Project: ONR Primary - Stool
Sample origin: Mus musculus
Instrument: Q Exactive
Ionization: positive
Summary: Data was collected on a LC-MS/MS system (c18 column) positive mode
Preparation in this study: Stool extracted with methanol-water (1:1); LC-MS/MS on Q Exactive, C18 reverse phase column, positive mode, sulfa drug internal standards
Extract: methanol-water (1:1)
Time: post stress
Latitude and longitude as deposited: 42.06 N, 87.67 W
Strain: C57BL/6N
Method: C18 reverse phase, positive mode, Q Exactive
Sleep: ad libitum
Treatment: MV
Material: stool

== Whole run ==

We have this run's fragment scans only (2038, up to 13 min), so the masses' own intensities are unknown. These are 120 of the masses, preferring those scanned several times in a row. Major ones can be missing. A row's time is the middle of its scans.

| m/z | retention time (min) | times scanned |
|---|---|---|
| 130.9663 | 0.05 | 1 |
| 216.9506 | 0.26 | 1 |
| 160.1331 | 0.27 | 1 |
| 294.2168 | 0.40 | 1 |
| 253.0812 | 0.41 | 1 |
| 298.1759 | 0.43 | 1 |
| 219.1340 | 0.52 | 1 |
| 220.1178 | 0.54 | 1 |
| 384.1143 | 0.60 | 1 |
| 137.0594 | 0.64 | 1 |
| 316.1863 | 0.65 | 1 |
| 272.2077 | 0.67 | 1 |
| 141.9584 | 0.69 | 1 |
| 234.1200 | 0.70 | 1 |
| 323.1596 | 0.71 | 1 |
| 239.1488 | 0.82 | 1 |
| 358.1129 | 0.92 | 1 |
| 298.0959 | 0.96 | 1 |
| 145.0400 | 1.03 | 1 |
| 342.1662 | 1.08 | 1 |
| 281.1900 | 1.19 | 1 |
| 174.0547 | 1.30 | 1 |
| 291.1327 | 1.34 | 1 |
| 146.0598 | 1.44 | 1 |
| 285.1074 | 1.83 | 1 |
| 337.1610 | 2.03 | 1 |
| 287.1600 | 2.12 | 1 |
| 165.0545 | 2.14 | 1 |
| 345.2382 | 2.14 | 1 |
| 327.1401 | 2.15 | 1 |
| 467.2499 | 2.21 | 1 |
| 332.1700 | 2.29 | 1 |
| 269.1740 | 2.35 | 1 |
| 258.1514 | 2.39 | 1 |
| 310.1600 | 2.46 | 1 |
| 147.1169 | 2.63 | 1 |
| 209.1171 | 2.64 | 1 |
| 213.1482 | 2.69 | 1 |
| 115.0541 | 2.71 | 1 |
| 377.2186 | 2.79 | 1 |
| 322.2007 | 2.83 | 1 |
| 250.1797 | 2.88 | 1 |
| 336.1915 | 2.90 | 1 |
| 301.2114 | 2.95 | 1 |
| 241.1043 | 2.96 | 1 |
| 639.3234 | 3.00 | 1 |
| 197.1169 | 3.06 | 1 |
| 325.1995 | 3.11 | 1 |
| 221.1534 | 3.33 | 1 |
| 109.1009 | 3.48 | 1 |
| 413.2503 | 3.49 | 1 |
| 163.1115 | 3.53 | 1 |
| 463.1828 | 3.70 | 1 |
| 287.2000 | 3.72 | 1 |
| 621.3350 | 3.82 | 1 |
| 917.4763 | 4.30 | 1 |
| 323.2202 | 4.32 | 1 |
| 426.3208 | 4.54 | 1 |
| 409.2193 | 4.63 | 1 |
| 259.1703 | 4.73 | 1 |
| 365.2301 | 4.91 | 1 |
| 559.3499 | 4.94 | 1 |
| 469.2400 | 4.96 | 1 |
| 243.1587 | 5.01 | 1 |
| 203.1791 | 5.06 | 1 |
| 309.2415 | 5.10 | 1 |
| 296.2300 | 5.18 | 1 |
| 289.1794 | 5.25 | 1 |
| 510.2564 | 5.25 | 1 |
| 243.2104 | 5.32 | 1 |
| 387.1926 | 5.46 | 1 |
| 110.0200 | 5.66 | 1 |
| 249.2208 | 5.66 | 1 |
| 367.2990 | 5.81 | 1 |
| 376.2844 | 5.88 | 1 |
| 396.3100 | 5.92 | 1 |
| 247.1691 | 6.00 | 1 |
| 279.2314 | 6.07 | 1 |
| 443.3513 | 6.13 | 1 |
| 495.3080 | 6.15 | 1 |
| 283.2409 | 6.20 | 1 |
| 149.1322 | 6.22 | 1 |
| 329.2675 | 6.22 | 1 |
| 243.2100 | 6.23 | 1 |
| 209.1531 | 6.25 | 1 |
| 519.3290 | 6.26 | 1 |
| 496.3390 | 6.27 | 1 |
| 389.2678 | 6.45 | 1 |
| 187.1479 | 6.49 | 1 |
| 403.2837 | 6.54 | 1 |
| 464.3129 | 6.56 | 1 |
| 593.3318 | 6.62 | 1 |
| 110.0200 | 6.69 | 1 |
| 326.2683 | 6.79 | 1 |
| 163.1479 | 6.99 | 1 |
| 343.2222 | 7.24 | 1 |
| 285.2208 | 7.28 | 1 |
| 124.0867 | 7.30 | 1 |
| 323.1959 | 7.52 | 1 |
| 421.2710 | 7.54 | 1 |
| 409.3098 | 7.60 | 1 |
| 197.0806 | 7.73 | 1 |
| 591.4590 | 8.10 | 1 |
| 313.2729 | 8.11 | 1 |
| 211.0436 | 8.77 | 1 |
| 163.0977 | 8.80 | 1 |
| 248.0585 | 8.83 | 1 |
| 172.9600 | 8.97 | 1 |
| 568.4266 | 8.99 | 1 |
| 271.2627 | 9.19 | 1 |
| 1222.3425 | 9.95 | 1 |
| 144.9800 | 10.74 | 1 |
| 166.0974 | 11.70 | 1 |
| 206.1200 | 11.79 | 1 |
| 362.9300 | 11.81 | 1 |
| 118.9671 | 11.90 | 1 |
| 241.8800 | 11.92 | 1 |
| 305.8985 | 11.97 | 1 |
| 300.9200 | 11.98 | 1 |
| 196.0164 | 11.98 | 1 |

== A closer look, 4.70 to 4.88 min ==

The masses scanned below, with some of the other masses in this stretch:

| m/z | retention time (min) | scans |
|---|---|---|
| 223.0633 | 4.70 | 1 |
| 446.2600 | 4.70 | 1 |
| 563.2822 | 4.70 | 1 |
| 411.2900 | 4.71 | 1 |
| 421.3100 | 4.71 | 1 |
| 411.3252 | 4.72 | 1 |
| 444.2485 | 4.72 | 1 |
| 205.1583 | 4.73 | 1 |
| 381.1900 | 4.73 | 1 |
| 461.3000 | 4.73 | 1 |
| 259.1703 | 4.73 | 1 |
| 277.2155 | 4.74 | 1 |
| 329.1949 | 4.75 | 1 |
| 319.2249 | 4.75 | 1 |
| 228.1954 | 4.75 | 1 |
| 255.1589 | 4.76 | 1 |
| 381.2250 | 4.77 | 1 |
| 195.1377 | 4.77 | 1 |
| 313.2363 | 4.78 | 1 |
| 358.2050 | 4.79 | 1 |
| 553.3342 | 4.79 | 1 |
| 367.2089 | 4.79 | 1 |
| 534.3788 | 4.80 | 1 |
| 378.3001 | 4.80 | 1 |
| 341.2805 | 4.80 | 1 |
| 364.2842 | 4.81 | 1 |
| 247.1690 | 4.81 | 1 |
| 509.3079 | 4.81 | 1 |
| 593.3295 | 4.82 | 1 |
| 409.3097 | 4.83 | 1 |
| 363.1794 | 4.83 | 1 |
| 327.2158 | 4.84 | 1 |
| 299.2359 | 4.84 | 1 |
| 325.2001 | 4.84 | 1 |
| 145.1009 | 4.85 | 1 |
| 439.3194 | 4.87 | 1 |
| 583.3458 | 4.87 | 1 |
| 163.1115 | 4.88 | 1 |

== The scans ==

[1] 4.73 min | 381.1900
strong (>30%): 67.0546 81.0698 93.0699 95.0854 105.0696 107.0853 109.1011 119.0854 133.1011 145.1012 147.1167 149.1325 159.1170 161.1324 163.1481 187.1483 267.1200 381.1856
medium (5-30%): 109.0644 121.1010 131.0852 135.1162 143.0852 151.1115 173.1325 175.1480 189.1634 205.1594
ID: Precursor loses C6H8O6 to 205.1594. Low-mass fragments fit 173.1325 C13H17+, 163.1481 C12H19+, 161.1324 C12H17+, 159.1170 C12H15+, 151.1115 C10H15O+, 149.1325 C11H17+, 147.1167 C11H15+, 145.1012 C11H13+, 143.0852 C11H11+, 135.1162 C10H15+, 133.1011 C10H13+, 131.0852 C10H11+, 121.1010 C9H13+, 119.0854 C9H11+, 109.1011 C8H13+, 109.0644 C7H9O+, 107.0853 C8H11+, 105.0696 C8H9+, 95.0854 C7H11+, 93.0699 C7H9+, 81.0698 C6H9+, 67.0546 C5H7+. Formula: undetermined. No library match.

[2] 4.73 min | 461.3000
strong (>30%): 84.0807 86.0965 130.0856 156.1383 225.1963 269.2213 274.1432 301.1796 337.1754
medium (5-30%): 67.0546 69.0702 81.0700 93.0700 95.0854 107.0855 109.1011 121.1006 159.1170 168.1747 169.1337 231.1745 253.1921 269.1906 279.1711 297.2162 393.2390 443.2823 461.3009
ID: Best ion formula, uncertain: C26H41N2O5+. Estimated probability 0.80.
Peak formulas, by exact mass:
461.3009: C26H41N2O5+ precursor
393.2390: C21H33N2O5+ (C5H8 lost)
337.1754: C17H25N2O5+
301.1796: C19H25O3+
297.2162: C16H29N2O3+
279.1711: C15H23N2O3+
274.1432: C16H20NO3+
269.2213: C15H29N2O2+
269.1906: C19H25O+
231.1745: C16H23O+
225.1963: C13H25N2O+
169.1337: C9H17N2O+
168.1747: C11H22N+
159.1170: C12H15+
156.1383: C9H18NO+
130.0856: C6H12NO2+
121.1006: C9H13+
109.1011: C8H13+
107.0855: C8H11+
95.0854: C7H11+
93.0700: C7H9+
86.0965: C5H12N+
84.0807: C5H10N+
81.0700: C6H9+
69.0702: C5H9+
67.0546: C5H7+

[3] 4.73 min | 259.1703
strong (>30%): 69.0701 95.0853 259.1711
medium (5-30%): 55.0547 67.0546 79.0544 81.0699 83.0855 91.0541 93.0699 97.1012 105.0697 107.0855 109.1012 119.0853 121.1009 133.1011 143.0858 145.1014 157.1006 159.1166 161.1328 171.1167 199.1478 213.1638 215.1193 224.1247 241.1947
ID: Low-mass fragments fit 171.1167 C13H15+, 161.1328 C12H17+, 159.1166 C12H15+, 157.1006 C12H13+, 145.1014 C11H13+, 143.0858 C11H11+, 133.1011 C10H13+, 121.1009 C9H13+, 119.0853 C9H11+, 109.1012 C8H13+, 107.0855 C8H11+, 105.0697 C8H9+, 97.1012 C7H13+, 95.0853 C7H11+, 93.0699 C7H9+, 91.0541 C7H7+, 83.0855 C6H11+, 81.0699 C6H9+, 79.0544 C6H7+, 69.0701 C5H9+, 67.0546 C5H7+, 55.0547 C4H7+. Commonly read as 91.0541 (benzyl or tropylium), though other structures fit. Formula: undetermined. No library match.

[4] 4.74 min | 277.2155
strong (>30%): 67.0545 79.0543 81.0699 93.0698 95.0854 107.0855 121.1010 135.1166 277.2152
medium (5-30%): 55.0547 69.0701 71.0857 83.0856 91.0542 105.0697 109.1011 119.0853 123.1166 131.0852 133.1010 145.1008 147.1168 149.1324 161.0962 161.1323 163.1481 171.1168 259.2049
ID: The ion is C18H29O2+. Estimated probability 1.00.
Peak formulas, by exact mass:
277.2152: C18H29O2+ precursor
259.2049: C18H27O+ (H2O lost)
163.1481: C12H19+
161.1323: C12H17+
161.0962: C11H13O+
149.1324: C11H17+
147.1168: C11H15+
145.1008: C11H13+
135.1166: C10H15+
133.1010: C10H13+
131.0852: C10H11+
123.1166: C9H15+
121.1010: C9H13+
119.0853: C9H11+
109.1011: C8H13+
107.0855: C8H11+
105.0697: C8H9+
95.0854: C7H11+
93.0698: C7H9+
91.0542: C7H7+
83.0856: C6H11+
81.0699: C6H9+
79.0543: C6H7+
71.0857: C5H11+
69.0701: C5H9+
67.0545: C5H7+
55.0547: C4H7+

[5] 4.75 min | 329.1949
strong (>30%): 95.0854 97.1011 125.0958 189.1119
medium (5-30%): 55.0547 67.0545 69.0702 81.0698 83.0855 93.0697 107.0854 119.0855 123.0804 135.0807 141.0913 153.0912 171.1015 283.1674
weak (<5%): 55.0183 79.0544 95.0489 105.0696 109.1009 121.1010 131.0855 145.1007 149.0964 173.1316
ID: C17H29O6+; most likely C17H28O6 as [M+H]+. No structure assigned. Estimated probability 0.79.
Peak formulas, by exact mass:
189.1119: C9H17O4+
171.1015: C9H15O3+
153.0912: C9H13O2+
141.0913: C8H13O2+
135.0807: C9H11O+
125.0958: C8H13O+
123.0804: C8H11O+
121.1010: C9H13+
119.0855: C9H11+
109.1009: C8H13+
107.0854: C8H11+
97.1011: C7H13+
95.0854: C7H11+
93.0697: C7H9+
83.0855: C6H11+
81.0698: C6H9+
79.0544: C6H7+
69.0702: C5H9+
67.0545: C5H7+
55.0547: C4H7+

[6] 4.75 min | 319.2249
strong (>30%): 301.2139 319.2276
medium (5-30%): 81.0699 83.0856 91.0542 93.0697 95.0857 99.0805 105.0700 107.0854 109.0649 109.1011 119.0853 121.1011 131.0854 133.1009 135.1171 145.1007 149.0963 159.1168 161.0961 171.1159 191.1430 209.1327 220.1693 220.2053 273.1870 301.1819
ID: Precursor loses H2O to 301.2139. Low-mass fragments fit 159.1168 C12H15+, 145.1007 C11H13+, 135.1171 C10H15+, 133.1009 C10H13+, 131.0854 C10H11+, 121.1011 C9H13+, 119.0853 C9H11+, 109.1011 C8H13+, 109.0649 C7H9O+, 107.0854 C8H11+, 105.0700 C8H9+, 99.0805 C6H11O+, 95.0857 C7H11+, 93.0697 C7H9+, 91.0542 C7H7+, 83.0856 C6H11+, 81.0699 C6H9+. Commonly read as 91.0542 (benzyl or tropylium), though other structures fit. Formula: undetermined. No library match.

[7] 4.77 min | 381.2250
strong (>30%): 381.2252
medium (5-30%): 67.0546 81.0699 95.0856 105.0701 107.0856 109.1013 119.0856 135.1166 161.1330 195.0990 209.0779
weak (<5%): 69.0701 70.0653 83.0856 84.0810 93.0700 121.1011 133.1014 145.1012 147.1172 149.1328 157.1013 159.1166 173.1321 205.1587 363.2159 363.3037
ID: Precursor loses H2O to 363.2159. Low-mass fragments fit 173.1321 C13H17+, 159.1166 C12H15+, 157.1013 C12H13+, 149.1328 C11H17+, 147.1172 C11H15+, 145.1012 C11H13+, 135.1166 C10H15+, 133.1014 C10H13+, 121.1011 C9H13+, 119.0856 C9H11+, 109.1013 C8H13+, 107.0856 C8H11+, 105.0701 C8H9+, 95.0856 C7H11+, 93.0700 C7H9+, 84.0810 C5H10N+, 83.0856 C6H11+, 81.0699 C6H9+, 70.0653 C4H8N+, 69.0701 C5H9+, 67.0546 C5H7+. Commonly read as 84.0810 (lysine or pipecolate immonium), 70.0653 (proline immonium), though other structures fit. Formula: undetermined. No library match.

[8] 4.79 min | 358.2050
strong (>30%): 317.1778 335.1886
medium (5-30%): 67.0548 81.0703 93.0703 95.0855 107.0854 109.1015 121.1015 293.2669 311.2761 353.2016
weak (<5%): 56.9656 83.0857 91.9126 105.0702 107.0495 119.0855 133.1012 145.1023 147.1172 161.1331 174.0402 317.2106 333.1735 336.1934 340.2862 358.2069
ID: Low-mass fragments fit 121.1015 C9H13+, 109.1015 C8H13+, 107.0854 C8H11+, 95.0855 C7H11+, 93.0703 C7H9+, 81.0703 C6H9+, 67.0548 C5H7+. Formula: undetermined. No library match.

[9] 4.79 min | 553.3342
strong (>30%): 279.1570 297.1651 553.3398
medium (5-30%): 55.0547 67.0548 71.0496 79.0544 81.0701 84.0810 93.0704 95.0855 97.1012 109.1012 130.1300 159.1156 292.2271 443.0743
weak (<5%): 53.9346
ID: Low-mass fragments fit 109.1012 C8H13+, 97.1012 C7H13+, 95.0855 C7H11+, 93.0704 C7H9+, 84.0810 C5H10N+, 81.0701 C6H9+, 79.0544 C6H7+, 71.0496 C4H7O+, 67.0548 C5H7+, 55.0547 C4H7+. Commonly read as 84.0810 (lysine or pipecolate immonium), though other structures fit. Formula: undetermined. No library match.

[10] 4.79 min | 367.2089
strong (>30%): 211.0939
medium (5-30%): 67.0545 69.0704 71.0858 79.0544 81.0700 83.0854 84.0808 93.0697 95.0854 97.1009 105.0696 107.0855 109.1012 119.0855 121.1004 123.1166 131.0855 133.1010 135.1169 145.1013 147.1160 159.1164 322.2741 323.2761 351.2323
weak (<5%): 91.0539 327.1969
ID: Best ion formula, uncertain: C18H32NaO6+. Estimated probability 0.55.
Peak formulas, by exact mass:
211.0939: C9H16NaO4+
159.1164: C12H15+
147.1160: C11H15+
145.1013: C11H13+
135.1169: C10H15+
133.1010: C10H13+
131.0855: C10H11+
123.1166: C9H15+
121.1004: C9H13+
119.0855: C9H11+
109.1012: C8H13+
107.0855: C8H11+
105.0696: C8H9+
97.1009: C7H13+
95.0854: C7H11+
93.0697: C7H9+
91.0539: C7H7+
83.0854: C6H11+
81.0700: C6H9+
79.0544: C6H7+
71.0858: C5H11+
69.0704: C5H9+
67.0545: C5H7+

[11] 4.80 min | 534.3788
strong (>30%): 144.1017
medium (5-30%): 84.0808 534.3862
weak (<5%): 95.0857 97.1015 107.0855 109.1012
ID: Best ion formula, uncertain: C31H52NO6+. This scan alone may not settle the call. Estimated probability 0.77.
Peak formulas, by exact mass:
144.1017: C7H14NO2+
84.0808: C5H10N+

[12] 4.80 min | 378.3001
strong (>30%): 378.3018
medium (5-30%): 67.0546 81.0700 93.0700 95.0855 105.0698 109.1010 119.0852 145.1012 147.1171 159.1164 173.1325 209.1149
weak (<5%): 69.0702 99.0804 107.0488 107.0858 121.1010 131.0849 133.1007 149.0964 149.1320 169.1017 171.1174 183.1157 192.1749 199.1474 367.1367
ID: Best ion formula, uncertain: C23H40NO3+. Estimated probability 0.86.
Peak formulas, by exact mass:
378.3018: C23H40NO3+ precursor
199.1474: C15H19+
192.1749: C13H22N+
183.1157: C14H15+
173.1325: C13H17+
171.1174: C13H15+
169.1017: C13H13+
159.1164: C12H15+
149.1320: C11H17+
149.0964: C10H13O+
147.1171: C11H15+
145.1012: C11H13+
133.1007: C10H13+
131.0849: C10H11+
121.1010: C9H13+
119.0852: C9H11+
109.1010: C8H13+
107.0858: C8H11+
107.0488: C7H7O+
105.0698: C8H9+
99.0804: C6H11O+
95.0855: C7H11+
93.0700: C7H9+
81.0700: C6H9+
69.0702: C5H9+
67.0546: C5H7+

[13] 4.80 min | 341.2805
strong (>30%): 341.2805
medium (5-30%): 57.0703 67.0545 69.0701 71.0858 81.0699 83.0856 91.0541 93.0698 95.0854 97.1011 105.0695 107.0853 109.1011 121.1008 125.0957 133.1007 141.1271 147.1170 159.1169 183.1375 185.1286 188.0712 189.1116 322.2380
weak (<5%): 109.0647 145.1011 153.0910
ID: Best ion formula, uncertain: C19H37N2O3+. This scan alone may not settle the call. Estimated probability 0.84.
Peak formulas, by exact mass:
341.2805: C19H37N2O3+ precursor
185.1286: C9H17N2O2+
183.1375: C11H19O2+
159.1169: C12H15+
153.0910: C9H13O2+
147.1170: C11H15+
145.1011: C11H13+
141.1271: C9H17O+
133.1007: C10H13+
125.0957: C8H13O+
121.1008: C9H13+
109.1011: C8H13+
109.0647: C7H9O+
107.0853: C8H11+
105.0695: C8H9+
97.1011: C7H13+
95.0854: C7H11+
93.0698: C7H9+
91.0541: C7H7+
83.0856: C6H11+
81.0699: C6H9+
71.0858: C5H11+
69.0701: C5H9+
67.0545: C5H7+
57.0703: C4H9+

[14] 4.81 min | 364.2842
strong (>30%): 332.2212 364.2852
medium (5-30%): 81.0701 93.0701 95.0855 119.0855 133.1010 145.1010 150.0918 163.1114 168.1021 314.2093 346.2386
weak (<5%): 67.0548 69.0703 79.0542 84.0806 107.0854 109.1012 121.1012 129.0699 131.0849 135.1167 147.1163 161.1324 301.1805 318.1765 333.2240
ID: The ion is C22H38NO3+. Estimated probability 0.98.
Peak formulas, by exact mass:
364.2852: C22H38NO3+ precursor
168.1021: C9H14NO2+
163.1114: C11H15O+
161.1324: C12H17+
150.0918: C9H12NO+
147.1163: C11H15+
145.1010: C11H13+
135.1167: C10H15+
133.1010: C10H13+
131.0849: C10H11+
129.0699: C10H9+
121.1012: C9H13+
119.0855: C9H11+
109.1012: C8H13+
107.0854: C8H11+
95.0855: C7H11+
93.0701: C7H9+
84.0806: C5H10N+
81.0701: C6H9+
79.0542: C6H7+
69.0703: C5H9+
67.0548: C5H7+

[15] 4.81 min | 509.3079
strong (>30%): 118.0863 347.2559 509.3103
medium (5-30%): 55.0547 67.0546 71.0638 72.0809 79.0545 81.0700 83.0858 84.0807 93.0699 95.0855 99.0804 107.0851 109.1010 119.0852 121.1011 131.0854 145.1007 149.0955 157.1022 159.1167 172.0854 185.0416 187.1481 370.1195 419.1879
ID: Precursor loses C6H10O5 to 347.2559. Low-mass fragments fit 159.1167 C12H15+, 149.0955 C10H13O+, 145.1007 C11H13+, 131.0854 C10H11+, 121.1011 C9H13+, 119.0852 C9H11+, 118.0863 C5H12NO2+, 109.1010 C8H13+, 107.0851 C8H11+, 99.0804 C6H11O+, 95.0855 C7H11+, 93.0699 C7H9+, 84.0807 C5H10N+, 83.0858 C6H11+, 81.0700 C6H9+, 79.0545 C6H7+, 72.0809 C4H10N+, 67.0546 C5H7+, 55.0547 C4H7+. Commonly read as 84.0807 (lysine or pipecolate immonium), though other structures fit. Formula: undetermined. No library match.

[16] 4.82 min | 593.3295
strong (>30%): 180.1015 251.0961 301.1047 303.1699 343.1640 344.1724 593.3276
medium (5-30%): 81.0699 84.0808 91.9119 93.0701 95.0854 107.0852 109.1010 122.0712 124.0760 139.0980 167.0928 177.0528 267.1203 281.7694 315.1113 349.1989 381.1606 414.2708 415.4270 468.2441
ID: Low-mass fragments fit 167.0928 C7H11N4O+, 139.0980 C6H11N4+, 124.0760 C7H10NO+, 122.0712 C6H8N3+, 109.1010 C8H13+, 107.0852 C8H11+, 95.0854 C7H11+, 93.0701 C7H9+, 84.0808 C5H10N+, 81.0699 C6H9+. Formula: undetermined. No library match.

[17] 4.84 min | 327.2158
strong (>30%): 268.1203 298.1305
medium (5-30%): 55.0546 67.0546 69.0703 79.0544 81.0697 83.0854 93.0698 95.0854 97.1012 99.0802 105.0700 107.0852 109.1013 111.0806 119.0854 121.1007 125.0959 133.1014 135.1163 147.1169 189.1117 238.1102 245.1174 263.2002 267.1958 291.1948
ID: C18H31O5+; most likely C18H30O5 as [M+H]+. No structure assigned. This scan alone may not settle the call. Estimated probability 0.71.
Peak formulas, by exact mass:
291.1948: C18H27O3+ (2 H2O lost)
267.1958: C16H27O3+ (C2H4O2 lost)
263.2002: C17H27O2+ (CH2O2 + H2O lost)
189.1117: C9H17O4+
147.1169: C11H15+
135.1163: C10H15+
133.1014: C10H13+
125.0959: C8H13O+
121.1007: C9H13+
119.0854: C9H11+
111.0806: C7H11O+
109.1013: C8H13+
107.0852: C8H11+
105.0700: C8H9+
99.0802: C6H11O+
97.1012: C7H13+
95.0854: C7H11+
93.0698: C7H9+
83.0854: C6H11+
81.0697: C6H9+
79.0544: C6H7+
69.0703: C5H9+
67.0546: C5H7+
55.0546: C4H7+

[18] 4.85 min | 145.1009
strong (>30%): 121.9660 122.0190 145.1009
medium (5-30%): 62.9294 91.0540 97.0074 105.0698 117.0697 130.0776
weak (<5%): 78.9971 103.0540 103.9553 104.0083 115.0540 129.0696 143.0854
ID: The ion is C11H13+. This scan alone may not settle the call.

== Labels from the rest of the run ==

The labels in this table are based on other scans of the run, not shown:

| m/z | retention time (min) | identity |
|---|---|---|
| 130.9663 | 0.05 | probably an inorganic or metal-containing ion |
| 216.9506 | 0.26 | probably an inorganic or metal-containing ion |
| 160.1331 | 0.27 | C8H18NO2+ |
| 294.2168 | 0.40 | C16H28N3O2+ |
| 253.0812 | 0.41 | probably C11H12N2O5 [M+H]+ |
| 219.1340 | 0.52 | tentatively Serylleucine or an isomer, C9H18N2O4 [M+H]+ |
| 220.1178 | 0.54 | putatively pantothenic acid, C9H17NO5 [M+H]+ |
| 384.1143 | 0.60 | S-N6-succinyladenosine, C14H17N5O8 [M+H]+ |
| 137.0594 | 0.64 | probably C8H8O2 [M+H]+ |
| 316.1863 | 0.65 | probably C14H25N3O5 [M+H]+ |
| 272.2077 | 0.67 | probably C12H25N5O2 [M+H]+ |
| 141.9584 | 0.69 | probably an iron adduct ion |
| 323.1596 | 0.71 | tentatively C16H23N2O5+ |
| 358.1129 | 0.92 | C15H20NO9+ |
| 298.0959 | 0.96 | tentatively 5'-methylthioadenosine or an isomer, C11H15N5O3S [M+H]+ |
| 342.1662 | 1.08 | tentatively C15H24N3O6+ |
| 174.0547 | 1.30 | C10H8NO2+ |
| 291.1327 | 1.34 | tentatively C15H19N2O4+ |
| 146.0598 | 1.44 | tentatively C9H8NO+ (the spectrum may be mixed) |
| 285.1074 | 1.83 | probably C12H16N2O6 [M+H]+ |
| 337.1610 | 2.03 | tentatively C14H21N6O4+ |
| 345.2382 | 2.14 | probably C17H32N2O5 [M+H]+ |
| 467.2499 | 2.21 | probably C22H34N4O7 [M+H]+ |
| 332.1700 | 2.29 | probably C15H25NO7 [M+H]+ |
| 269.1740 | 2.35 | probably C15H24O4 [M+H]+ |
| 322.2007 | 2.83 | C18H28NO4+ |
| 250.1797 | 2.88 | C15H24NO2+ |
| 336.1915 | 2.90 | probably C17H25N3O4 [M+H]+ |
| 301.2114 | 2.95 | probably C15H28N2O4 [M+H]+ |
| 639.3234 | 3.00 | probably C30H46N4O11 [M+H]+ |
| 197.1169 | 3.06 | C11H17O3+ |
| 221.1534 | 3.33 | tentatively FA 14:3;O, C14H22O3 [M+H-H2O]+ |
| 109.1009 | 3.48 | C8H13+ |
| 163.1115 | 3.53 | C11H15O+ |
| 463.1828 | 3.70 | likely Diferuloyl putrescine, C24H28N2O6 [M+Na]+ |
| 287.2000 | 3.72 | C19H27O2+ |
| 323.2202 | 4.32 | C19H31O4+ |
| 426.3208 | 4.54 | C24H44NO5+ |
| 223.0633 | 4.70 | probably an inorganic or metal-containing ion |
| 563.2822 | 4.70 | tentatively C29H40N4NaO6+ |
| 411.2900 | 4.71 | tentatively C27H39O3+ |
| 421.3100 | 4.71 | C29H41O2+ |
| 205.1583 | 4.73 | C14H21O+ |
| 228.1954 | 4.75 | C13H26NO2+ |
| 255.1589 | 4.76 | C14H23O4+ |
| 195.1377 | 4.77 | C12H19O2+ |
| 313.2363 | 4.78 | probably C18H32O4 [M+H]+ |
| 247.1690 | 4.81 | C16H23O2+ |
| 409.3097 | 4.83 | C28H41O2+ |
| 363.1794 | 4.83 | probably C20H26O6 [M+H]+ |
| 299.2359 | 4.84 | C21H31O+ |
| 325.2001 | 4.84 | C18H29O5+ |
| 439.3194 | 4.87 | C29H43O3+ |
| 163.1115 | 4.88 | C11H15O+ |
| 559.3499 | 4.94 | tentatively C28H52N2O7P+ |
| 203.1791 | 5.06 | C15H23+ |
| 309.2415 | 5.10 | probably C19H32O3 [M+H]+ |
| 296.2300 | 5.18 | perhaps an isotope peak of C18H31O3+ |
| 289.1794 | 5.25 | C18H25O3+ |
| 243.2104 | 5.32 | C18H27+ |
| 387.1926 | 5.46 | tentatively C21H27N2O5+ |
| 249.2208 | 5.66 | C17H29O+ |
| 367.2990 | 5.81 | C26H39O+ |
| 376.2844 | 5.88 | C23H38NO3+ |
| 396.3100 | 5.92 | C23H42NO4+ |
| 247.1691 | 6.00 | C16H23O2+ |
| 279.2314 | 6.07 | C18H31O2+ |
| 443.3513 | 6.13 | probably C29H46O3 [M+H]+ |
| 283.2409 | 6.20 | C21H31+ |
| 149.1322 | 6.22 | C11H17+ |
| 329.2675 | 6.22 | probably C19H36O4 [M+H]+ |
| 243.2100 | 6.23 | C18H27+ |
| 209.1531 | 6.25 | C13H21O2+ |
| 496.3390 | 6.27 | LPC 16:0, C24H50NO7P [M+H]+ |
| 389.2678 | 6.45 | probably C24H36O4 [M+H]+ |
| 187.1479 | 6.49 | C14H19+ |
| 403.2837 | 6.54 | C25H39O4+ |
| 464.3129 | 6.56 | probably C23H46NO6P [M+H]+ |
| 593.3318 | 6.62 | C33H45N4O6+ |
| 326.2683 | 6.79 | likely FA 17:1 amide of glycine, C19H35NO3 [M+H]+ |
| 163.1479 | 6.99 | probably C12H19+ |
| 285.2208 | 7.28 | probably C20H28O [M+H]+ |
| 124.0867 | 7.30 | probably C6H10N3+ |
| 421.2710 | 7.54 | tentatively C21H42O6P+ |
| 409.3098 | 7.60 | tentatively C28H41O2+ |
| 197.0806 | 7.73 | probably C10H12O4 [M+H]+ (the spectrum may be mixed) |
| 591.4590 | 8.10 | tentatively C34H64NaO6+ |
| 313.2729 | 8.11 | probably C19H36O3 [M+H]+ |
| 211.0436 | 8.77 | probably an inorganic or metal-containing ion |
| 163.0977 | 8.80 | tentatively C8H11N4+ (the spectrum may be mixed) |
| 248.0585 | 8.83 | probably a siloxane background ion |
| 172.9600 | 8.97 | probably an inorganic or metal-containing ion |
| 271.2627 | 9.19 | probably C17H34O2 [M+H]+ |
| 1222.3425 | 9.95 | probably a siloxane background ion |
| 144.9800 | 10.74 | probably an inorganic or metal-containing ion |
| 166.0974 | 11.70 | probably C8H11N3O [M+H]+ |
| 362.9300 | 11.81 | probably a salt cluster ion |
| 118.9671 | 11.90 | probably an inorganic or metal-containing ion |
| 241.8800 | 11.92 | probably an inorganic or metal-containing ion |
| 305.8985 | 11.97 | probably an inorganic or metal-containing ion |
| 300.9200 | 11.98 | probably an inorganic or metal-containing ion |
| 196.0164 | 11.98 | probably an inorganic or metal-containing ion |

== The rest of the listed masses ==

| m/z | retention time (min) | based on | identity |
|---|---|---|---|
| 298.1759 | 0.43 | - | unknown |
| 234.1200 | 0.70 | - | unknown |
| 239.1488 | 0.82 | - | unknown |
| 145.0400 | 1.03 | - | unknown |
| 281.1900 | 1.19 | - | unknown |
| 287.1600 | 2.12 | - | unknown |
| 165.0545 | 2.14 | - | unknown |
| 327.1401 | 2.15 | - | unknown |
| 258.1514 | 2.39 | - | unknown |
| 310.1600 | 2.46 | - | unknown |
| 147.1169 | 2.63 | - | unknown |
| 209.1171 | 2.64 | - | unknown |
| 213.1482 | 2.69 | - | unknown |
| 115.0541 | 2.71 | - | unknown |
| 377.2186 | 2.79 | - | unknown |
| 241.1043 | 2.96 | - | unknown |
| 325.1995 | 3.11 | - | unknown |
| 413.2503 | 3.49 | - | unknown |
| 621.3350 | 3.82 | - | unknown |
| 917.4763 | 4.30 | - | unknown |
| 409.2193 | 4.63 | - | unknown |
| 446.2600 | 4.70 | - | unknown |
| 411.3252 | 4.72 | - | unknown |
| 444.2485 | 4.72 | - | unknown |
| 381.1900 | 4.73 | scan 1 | unknown |
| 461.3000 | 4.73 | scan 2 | tentatively C26H41N2O5+ |
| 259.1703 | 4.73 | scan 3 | unknown |
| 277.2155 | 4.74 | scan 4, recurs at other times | C18H29O2+ (perhaps background, or a peak's tail) |
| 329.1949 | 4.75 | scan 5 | probably C17H28O6 [M+H]+ |
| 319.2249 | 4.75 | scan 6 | unknown |
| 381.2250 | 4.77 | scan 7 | unknown |
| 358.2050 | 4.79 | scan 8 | unknown |
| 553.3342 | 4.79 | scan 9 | unknown |
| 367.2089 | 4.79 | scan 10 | tentatively C18H32NaO6+ |
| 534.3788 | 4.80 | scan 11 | tentatively C31H52NO6+ |
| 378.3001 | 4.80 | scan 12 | tentatively C23H40NO3+ |
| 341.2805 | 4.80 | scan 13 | tentatively C19H37N2O3+ |
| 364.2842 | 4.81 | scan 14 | C22H38NO3+ |
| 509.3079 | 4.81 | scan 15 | unknown |
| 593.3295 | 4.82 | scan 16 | unknown |
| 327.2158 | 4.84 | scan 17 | probably C18H30O5 [M+H]+ |
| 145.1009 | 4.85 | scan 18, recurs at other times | probably C11H13+ (perhaps background, or a peak's tail) |
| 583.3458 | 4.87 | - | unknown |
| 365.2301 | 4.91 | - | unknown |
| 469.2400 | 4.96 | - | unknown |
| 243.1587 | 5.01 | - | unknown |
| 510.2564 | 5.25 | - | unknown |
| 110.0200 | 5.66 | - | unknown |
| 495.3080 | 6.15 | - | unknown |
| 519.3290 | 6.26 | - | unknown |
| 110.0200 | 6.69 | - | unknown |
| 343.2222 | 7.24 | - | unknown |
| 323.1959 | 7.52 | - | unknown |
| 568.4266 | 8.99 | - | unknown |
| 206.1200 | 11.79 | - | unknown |